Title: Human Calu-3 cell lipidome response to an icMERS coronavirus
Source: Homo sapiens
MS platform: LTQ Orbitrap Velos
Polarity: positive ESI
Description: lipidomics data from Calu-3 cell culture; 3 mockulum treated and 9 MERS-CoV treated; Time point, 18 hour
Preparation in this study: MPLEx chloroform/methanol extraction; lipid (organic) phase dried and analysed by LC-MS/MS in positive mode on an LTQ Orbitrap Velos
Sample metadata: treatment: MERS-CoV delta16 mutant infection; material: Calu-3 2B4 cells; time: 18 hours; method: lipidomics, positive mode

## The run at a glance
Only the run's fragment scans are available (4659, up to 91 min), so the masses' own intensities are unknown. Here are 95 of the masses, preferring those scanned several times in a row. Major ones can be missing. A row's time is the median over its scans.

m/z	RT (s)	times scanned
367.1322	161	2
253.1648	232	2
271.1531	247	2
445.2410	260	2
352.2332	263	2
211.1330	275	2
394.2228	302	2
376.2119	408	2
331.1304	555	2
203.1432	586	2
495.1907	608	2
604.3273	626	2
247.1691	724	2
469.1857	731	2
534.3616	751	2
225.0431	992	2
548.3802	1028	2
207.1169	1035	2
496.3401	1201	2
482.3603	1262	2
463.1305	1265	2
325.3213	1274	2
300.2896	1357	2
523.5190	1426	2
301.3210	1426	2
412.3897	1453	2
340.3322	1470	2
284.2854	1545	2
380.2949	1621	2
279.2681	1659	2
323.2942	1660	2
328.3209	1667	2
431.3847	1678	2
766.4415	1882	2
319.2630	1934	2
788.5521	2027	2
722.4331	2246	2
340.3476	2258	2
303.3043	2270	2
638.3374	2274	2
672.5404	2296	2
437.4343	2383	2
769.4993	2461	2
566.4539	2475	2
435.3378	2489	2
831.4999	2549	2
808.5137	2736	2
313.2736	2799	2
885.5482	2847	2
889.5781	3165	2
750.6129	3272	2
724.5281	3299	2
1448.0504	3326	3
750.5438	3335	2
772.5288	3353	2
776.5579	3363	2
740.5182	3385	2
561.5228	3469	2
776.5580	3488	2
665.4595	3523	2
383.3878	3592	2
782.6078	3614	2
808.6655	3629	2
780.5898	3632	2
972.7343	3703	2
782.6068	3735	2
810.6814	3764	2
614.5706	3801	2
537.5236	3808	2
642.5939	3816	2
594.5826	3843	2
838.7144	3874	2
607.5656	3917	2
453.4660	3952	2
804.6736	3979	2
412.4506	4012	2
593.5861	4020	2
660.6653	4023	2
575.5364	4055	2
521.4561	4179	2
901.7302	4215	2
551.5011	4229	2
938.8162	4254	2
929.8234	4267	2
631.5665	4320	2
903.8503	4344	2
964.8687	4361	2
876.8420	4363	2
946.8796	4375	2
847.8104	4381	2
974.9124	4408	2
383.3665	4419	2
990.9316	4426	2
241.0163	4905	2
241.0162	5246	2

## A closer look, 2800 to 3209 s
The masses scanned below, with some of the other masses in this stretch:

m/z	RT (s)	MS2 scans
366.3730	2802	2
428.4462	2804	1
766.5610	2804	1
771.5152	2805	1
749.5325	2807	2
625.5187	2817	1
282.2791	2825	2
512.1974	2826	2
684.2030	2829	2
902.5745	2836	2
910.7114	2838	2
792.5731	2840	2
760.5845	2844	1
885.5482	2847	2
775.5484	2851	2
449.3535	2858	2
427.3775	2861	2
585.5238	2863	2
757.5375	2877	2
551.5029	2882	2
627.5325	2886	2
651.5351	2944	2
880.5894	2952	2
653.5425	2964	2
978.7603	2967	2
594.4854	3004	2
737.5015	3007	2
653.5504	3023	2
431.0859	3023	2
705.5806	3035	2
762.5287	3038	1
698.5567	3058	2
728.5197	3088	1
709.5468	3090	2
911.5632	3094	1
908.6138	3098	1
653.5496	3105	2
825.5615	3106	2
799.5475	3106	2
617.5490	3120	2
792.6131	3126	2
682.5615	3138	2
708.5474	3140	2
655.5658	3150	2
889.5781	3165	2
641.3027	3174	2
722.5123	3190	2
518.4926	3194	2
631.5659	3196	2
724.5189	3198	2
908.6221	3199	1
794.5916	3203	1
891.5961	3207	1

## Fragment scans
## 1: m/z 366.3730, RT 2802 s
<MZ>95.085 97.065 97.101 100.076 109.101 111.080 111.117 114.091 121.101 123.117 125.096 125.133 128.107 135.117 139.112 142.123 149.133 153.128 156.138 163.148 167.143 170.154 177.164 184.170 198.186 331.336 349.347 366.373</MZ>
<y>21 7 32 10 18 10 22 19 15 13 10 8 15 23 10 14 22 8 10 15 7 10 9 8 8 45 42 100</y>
Ion C24H48NO+, likely [M+H]+ of C24H47NO; structure open. Confidence 0.98. Class: Fatty Acyls.
Annotated peaks: m/z 95.085 C7H11+ | m/z 97.065 C6H9O+ | m/z 97.101 C7H13+ | m/z 100.076 C5H10NO+ | m/z 109.101 C8H13+ | m/z 111.080 C7H11O+ | m/z 111.117 C8H15+ | m/z 114.091 C6H12NO+ | m/z 121.101 C9H13+ | m/z 123.117 C9H15+ | m/z 125.096 C8H13O+ | m/z 125.133 C9H17+ | m/z 128.107 C7H14NO+ | m/z 135.117 C10H15+ | m/z 139.112 C9H15O+ | m/z 142.123 C8H16NO+ | m/z 149.133 C11H17+ | m/z 153.128 C10H17O+ | m/z 156.138 C9H18NO+ | m/z 163.148 C12H19+ | m/z 167.143 C11H19O+ | m/z 170.154 C10H20NO+ | m/z 177.164 C13H21+ | m/z 184.170 C11H22NO+ | m/z 198.186 C12H24NO+ | m/z 331.336 C24H43+ | m/z 349.347 C24H45O+ | m/z 366.373 C24H48NO+ (precursor)

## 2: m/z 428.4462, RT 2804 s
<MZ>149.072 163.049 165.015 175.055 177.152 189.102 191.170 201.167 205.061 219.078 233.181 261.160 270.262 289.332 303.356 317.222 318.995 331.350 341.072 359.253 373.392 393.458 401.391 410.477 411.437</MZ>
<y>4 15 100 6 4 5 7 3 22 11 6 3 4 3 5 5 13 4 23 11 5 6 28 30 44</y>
The ion is C27H58NO2+. A better scan would help confirm this.

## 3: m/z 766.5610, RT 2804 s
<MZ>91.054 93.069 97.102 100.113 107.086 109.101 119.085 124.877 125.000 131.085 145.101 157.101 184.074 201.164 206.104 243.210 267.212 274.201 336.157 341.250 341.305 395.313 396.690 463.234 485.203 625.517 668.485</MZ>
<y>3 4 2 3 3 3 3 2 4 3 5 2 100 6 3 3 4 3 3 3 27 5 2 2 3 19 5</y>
Ion formula probably C40H81NO10P+. A better scan would help confirm this. Confidence 0.61.
Annotated peaks: m/z 93.069 C7H9+ | m/z 125.000 C2H6O4P+ | m/z 145.101 C11H13+ | m/z 184.074 C5H15NO4P+ | m/z 201.164 C15H21+ | m/z 341.305 C21H41O3+ | m/z 625.517 C34H74O7P+ | m/z 668.485 C34H71NO9P+

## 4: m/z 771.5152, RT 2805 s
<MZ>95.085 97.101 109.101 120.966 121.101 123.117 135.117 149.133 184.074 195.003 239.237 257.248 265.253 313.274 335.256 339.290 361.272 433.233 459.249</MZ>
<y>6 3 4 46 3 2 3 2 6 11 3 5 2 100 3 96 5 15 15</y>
Ion formula probably C40H77NaO10P+.
Annotated peaks: m/z 95.085 C7H11+ | m/z 195.003 C3H9NaO6P+ | m/z 257.248 C16H33O2+ | m/z 313.274 C19H37O3+ | m/z 339.290 C21H39O3+ | m/z 361.272 C21H38NaO3+ | m/z 433.233 C19H39NaO7P+ | m/z 459.249 C21H41NaO7P+

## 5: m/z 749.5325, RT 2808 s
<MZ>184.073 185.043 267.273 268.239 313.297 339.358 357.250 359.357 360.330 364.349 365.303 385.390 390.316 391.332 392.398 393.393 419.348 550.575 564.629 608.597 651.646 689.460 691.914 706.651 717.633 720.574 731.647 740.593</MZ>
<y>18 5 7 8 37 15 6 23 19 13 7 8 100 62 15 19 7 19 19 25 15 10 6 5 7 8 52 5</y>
Ion formula probably C40H78O10P+. Another ion of the same compound would help confirm this. Some main peaks are unassigned, so the spectrum may be mixed.

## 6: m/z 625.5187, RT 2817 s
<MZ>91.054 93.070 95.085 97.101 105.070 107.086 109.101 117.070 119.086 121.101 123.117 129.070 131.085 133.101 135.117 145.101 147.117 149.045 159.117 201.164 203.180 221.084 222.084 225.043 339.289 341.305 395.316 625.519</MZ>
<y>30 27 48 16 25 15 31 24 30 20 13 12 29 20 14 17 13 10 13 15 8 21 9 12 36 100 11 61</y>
Ion formula probably C41H69O4+.
Annotated peaks: m/z 91.054 C7H7+ | m/z 93.070 C7H9+ | m/z 95.085 C7H11+ | m/z 97.101 C7H13+ | m/z 105.070 C8H9+ | m/z 107.086 C8H11+ | m/z 109.101 C8H13+ | m/z 117.070 C9H9+ | m/z 119.086 C9H11+ | m/z 121.101 C9H13+ | m/z 123.117 C9H15+ | m/z 129.070 C10H9+ | m/z 131.085 C10H11+ | m/z 133.101 C10H13+ | m/z 135.117 C10H15+ | m/z 145.101 C11H13+ | m/z 147.117 C11H15+ | m/z 159.117 C12H15+ | m/z 201.164 C15H21+ | m/z 203.180 C15H23+ | m/z 339.289 C21H39O3+ | m/z 341.305 C21H41O3+ | m/z 395.316 C24H43O4+ | m/z 625.519 C41H69O4+ (precursor)

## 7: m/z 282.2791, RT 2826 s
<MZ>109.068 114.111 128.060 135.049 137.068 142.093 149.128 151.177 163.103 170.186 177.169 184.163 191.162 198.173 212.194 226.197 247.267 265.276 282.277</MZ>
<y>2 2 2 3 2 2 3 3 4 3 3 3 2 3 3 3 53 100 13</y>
Ion C18H36NO+, likely [M+H]+ of C18H35NO; structure open. Confidence 0.90. Class: Fatty Acyls. A better scan would help confirm this.

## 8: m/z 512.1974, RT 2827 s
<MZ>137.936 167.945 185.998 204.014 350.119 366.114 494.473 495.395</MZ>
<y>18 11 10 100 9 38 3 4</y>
[M+H-H2O]+ of C20H35NO15; a weak lead is globo-H, CC(=O)NC1C(O)OC(CO)C(O)C1OC1OC(CO)C(O)C(O)C1OC1OC(C)C(O)C(O)C1O or something close to it. Confidence 0.52. Class: Organooxygen compounds. A better scan would help confirm this.
Ranked candidates for C20H35NO15 [M+H-H2O]+: globo-H, CC(=O)NC1C(O)OC(CO)C(O)C1OC1OC(CO)C(O)C(O)C1OC1OC(C)C(O)C(O)C1O, p=28% | Glycan Le-X Trisaccharide, CC(=O)NC1C(O)OC(CO)C(OC2OC(CO)C(O)C(O)C2O)C1OC1OC(C)C(O)C(O)C1O, p=7% | Glycan Le-A Trisaccharide, CC(=O)NC1C(O)OC(CO)C(OC2OC(C)C(O)C(O)C2O)C1OC1OC(CO)C(O)C(O)C1O, p=5% | other, p=60%
Annotated peaks: m/z 204.014 C6H6NO7+ | m/z 366.114 C14H22O11+•

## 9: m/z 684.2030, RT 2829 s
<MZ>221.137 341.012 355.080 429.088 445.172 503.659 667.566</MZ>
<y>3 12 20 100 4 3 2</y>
Likely siloxane background ion. A better scan would help confirm this. Confidence 0.93.

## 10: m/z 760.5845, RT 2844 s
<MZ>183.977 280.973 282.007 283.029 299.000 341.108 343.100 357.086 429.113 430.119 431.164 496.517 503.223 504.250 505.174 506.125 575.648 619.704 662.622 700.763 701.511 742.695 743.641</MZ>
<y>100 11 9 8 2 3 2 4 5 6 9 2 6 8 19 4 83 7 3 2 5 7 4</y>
The ion is C42H83NO8P+. Confidence 0.90. Class: Glycerophospholipids.
Annotated peaks: m/z 575.648 C41H83+ | m/z 701.511 C39H74O8P+

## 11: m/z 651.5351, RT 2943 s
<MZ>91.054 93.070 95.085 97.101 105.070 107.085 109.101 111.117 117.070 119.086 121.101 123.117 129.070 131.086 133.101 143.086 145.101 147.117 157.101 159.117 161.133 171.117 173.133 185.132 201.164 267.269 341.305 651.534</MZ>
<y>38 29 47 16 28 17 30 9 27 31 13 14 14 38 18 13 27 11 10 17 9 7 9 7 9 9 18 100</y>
Ion C43H71O4+, likely [M+H-H2O]+ of C43H72O5; structure open. Confidence 0.95. Class: Glycerolipids.
Annotated peaks: m/z 91.054 C7H7+ | m/z 93.070 C7H9+ | m/z 95.085 C7H11+ | m/z 97.101 C7H13+ | m/z 105.070 C8H9+ | m/z 107.085 C8H11+ | m/z 109.101 C8H13+ | m/z 111.117 C8H15+ | m/z 117.070 C9H9+ | m/z 119.086 C9H11+ | m/z 121.101 C9H13+ | m/z 123.117 C9H15+ | m/z 129.070 C10H9+ | m/z 131.086 C10H11+ | m/z 133.101 C10H13+ | m/z 143.086 C11H11+ | m/z 145.101 C11H13+ | m/z 147.117 C11H15+ | m/z 157.101 C12H13+ | m/z 159.117 C12H15+ | m/z 161.133 C12H17+ | m/z 171.117 C13H15+ | m/z 173.133 C13H17+ | m/z 185.132 C14H17+ | m/z 201.164 C15H21+ | m/z 267.269 C18H35O+ | m/z 341.305 C21H41O3+ | m/z 651.534 C43H71O4+ (precursor)

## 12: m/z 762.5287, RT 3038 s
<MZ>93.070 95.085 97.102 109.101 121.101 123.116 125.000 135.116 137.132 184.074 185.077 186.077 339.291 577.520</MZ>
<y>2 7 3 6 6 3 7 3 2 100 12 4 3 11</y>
Ion C40H77NO10P+, likely [M+H]+ of C40H76NO10P; structure open. Confidence 0.98. Class: Glycerophospholipids.
Annotated peaks: m/z 95.085 C7H11+ | m/z 109.101 C8H13+ | m/z 121.101 C9H13+ | m/z 125.000 C2H6O4P+ | m/z 184.074 C5H15NO4P+ | m/z 577.520 C37H69O4+

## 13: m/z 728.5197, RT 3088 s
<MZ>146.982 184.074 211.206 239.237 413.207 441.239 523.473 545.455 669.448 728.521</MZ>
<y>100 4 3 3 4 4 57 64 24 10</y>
Ion C38H76NNaO8P+, likely [M+Na]+ of C38H76NO8P; structure open. Confidence 0.90. Class: Glycerophospholipids.
Annotated peaks: m/z 146.982 C2H5NaO4P+ | m/z 441.239 C21H39NaO6P+ | m/z 523.473 C33H63O4+ | m/z 669.448 C35H67NaO8P+ | m/z 728.521 C38H76NNaO8P+ (precursor)

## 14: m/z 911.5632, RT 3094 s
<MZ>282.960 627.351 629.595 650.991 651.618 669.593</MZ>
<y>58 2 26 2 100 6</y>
Ion formula probably C47H85NaO13P+. A better scan would help confirm this.

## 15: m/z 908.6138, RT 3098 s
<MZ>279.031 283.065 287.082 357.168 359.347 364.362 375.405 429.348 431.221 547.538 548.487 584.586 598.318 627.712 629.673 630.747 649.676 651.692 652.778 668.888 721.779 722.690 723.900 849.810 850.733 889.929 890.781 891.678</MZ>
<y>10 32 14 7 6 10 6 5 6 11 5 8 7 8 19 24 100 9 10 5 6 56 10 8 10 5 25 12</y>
Ion formula probably C47H89NO13P+. The selected precursor is its M+2 isotope peak.

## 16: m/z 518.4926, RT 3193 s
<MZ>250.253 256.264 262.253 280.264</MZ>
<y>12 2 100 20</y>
The ion is C34H64NO2+. Confidence 1.00. Class: Sphingolipids.
Annotated peaks: m/z 250.253 C17H32N+ | m/z 262.253 C18H32N+ | m/z 280.264 C18H34NO+

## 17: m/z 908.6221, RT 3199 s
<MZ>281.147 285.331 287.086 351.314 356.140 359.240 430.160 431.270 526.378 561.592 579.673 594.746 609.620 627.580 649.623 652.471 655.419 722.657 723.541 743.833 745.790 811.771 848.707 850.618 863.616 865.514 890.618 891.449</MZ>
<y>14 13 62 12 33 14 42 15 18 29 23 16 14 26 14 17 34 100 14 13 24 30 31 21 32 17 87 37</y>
Ion formula probably C47H91NO13P+. Another ion of the same compound would help confirm this.

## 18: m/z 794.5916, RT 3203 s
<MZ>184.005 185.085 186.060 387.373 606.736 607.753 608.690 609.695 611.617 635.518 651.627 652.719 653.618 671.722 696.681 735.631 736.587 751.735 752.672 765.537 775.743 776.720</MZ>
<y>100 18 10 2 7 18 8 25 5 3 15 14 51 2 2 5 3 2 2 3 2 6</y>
Ion formula probably C42H85NO10P+. A better scan would help confirm this.

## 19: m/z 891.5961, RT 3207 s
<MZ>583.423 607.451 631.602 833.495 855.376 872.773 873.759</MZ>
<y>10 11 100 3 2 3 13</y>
Tentatively the lipid PI 38:2 (C47H87O13P, [M+H]+). A better scan would help confirm this. Confidence 0.68.
Annotated peaks: m/z 583.423 C33H59O8+ | m/z 607.451 C36H64O5P+ | m/z 631.602 C42H79O3+

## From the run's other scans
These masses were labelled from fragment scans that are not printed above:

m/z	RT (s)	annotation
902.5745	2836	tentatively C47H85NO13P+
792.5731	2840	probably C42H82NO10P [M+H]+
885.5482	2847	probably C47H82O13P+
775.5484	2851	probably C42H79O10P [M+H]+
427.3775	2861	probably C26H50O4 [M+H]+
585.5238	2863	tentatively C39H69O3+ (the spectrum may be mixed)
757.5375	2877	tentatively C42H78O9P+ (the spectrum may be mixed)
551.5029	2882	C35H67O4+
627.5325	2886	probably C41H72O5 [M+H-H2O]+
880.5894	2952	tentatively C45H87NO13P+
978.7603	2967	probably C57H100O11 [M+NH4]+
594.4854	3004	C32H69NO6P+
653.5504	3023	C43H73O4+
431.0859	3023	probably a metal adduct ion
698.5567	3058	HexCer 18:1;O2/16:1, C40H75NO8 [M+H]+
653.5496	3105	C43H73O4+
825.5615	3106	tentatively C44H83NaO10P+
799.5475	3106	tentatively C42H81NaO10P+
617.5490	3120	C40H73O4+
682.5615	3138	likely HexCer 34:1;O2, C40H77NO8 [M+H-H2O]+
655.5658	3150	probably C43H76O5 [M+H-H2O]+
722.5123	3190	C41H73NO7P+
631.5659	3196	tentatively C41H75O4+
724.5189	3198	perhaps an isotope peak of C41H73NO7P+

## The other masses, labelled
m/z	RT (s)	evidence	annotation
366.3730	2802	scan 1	probably C24H47NO [M+H]+
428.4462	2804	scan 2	probably C27H58NO2+
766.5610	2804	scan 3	tentatively C40H81NO10P+
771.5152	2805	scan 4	tentatively C40H77NaO10P+
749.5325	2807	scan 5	tentatively C40H78O10P+ (the spectrum may be mixed)
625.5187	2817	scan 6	tentatively C41H69O4+
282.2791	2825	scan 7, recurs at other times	probably C18H35NO [M+H]+ (perhaps background, or a peak's tail)
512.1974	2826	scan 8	tentatively globo-H or an isomer, C20H35NO15 [M+H-H2O]+
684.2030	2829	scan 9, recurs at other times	probably a siloxane background ion (perhaps background, or a peak's tail)
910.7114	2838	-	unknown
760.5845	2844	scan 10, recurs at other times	C42H83NO8P+ (perhaps background, or a peak's tail)
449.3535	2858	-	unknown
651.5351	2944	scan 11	probably C43H72O5 [M+H-H2O]+
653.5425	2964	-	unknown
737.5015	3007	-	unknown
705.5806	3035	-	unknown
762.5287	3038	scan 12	probably C40H76NO10P [M+H]+
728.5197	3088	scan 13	probably C38H76NO8P [M+Na]+
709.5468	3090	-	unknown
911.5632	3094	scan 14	tentatively C47H85NaO13P+
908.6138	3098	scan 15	perhaps an isotope peak of C47H89NO13P+
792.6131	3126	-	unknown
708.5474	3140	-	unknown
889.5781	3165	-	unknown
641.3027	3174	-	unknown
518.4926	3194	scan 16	C34H64NO2+
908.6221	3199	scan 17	tentatively C47H91NO13P+
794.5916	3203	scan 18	tentatively C42H85NO10P+
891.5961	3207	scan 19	tentatively PI 38:2, C47H87O13P [M+H]+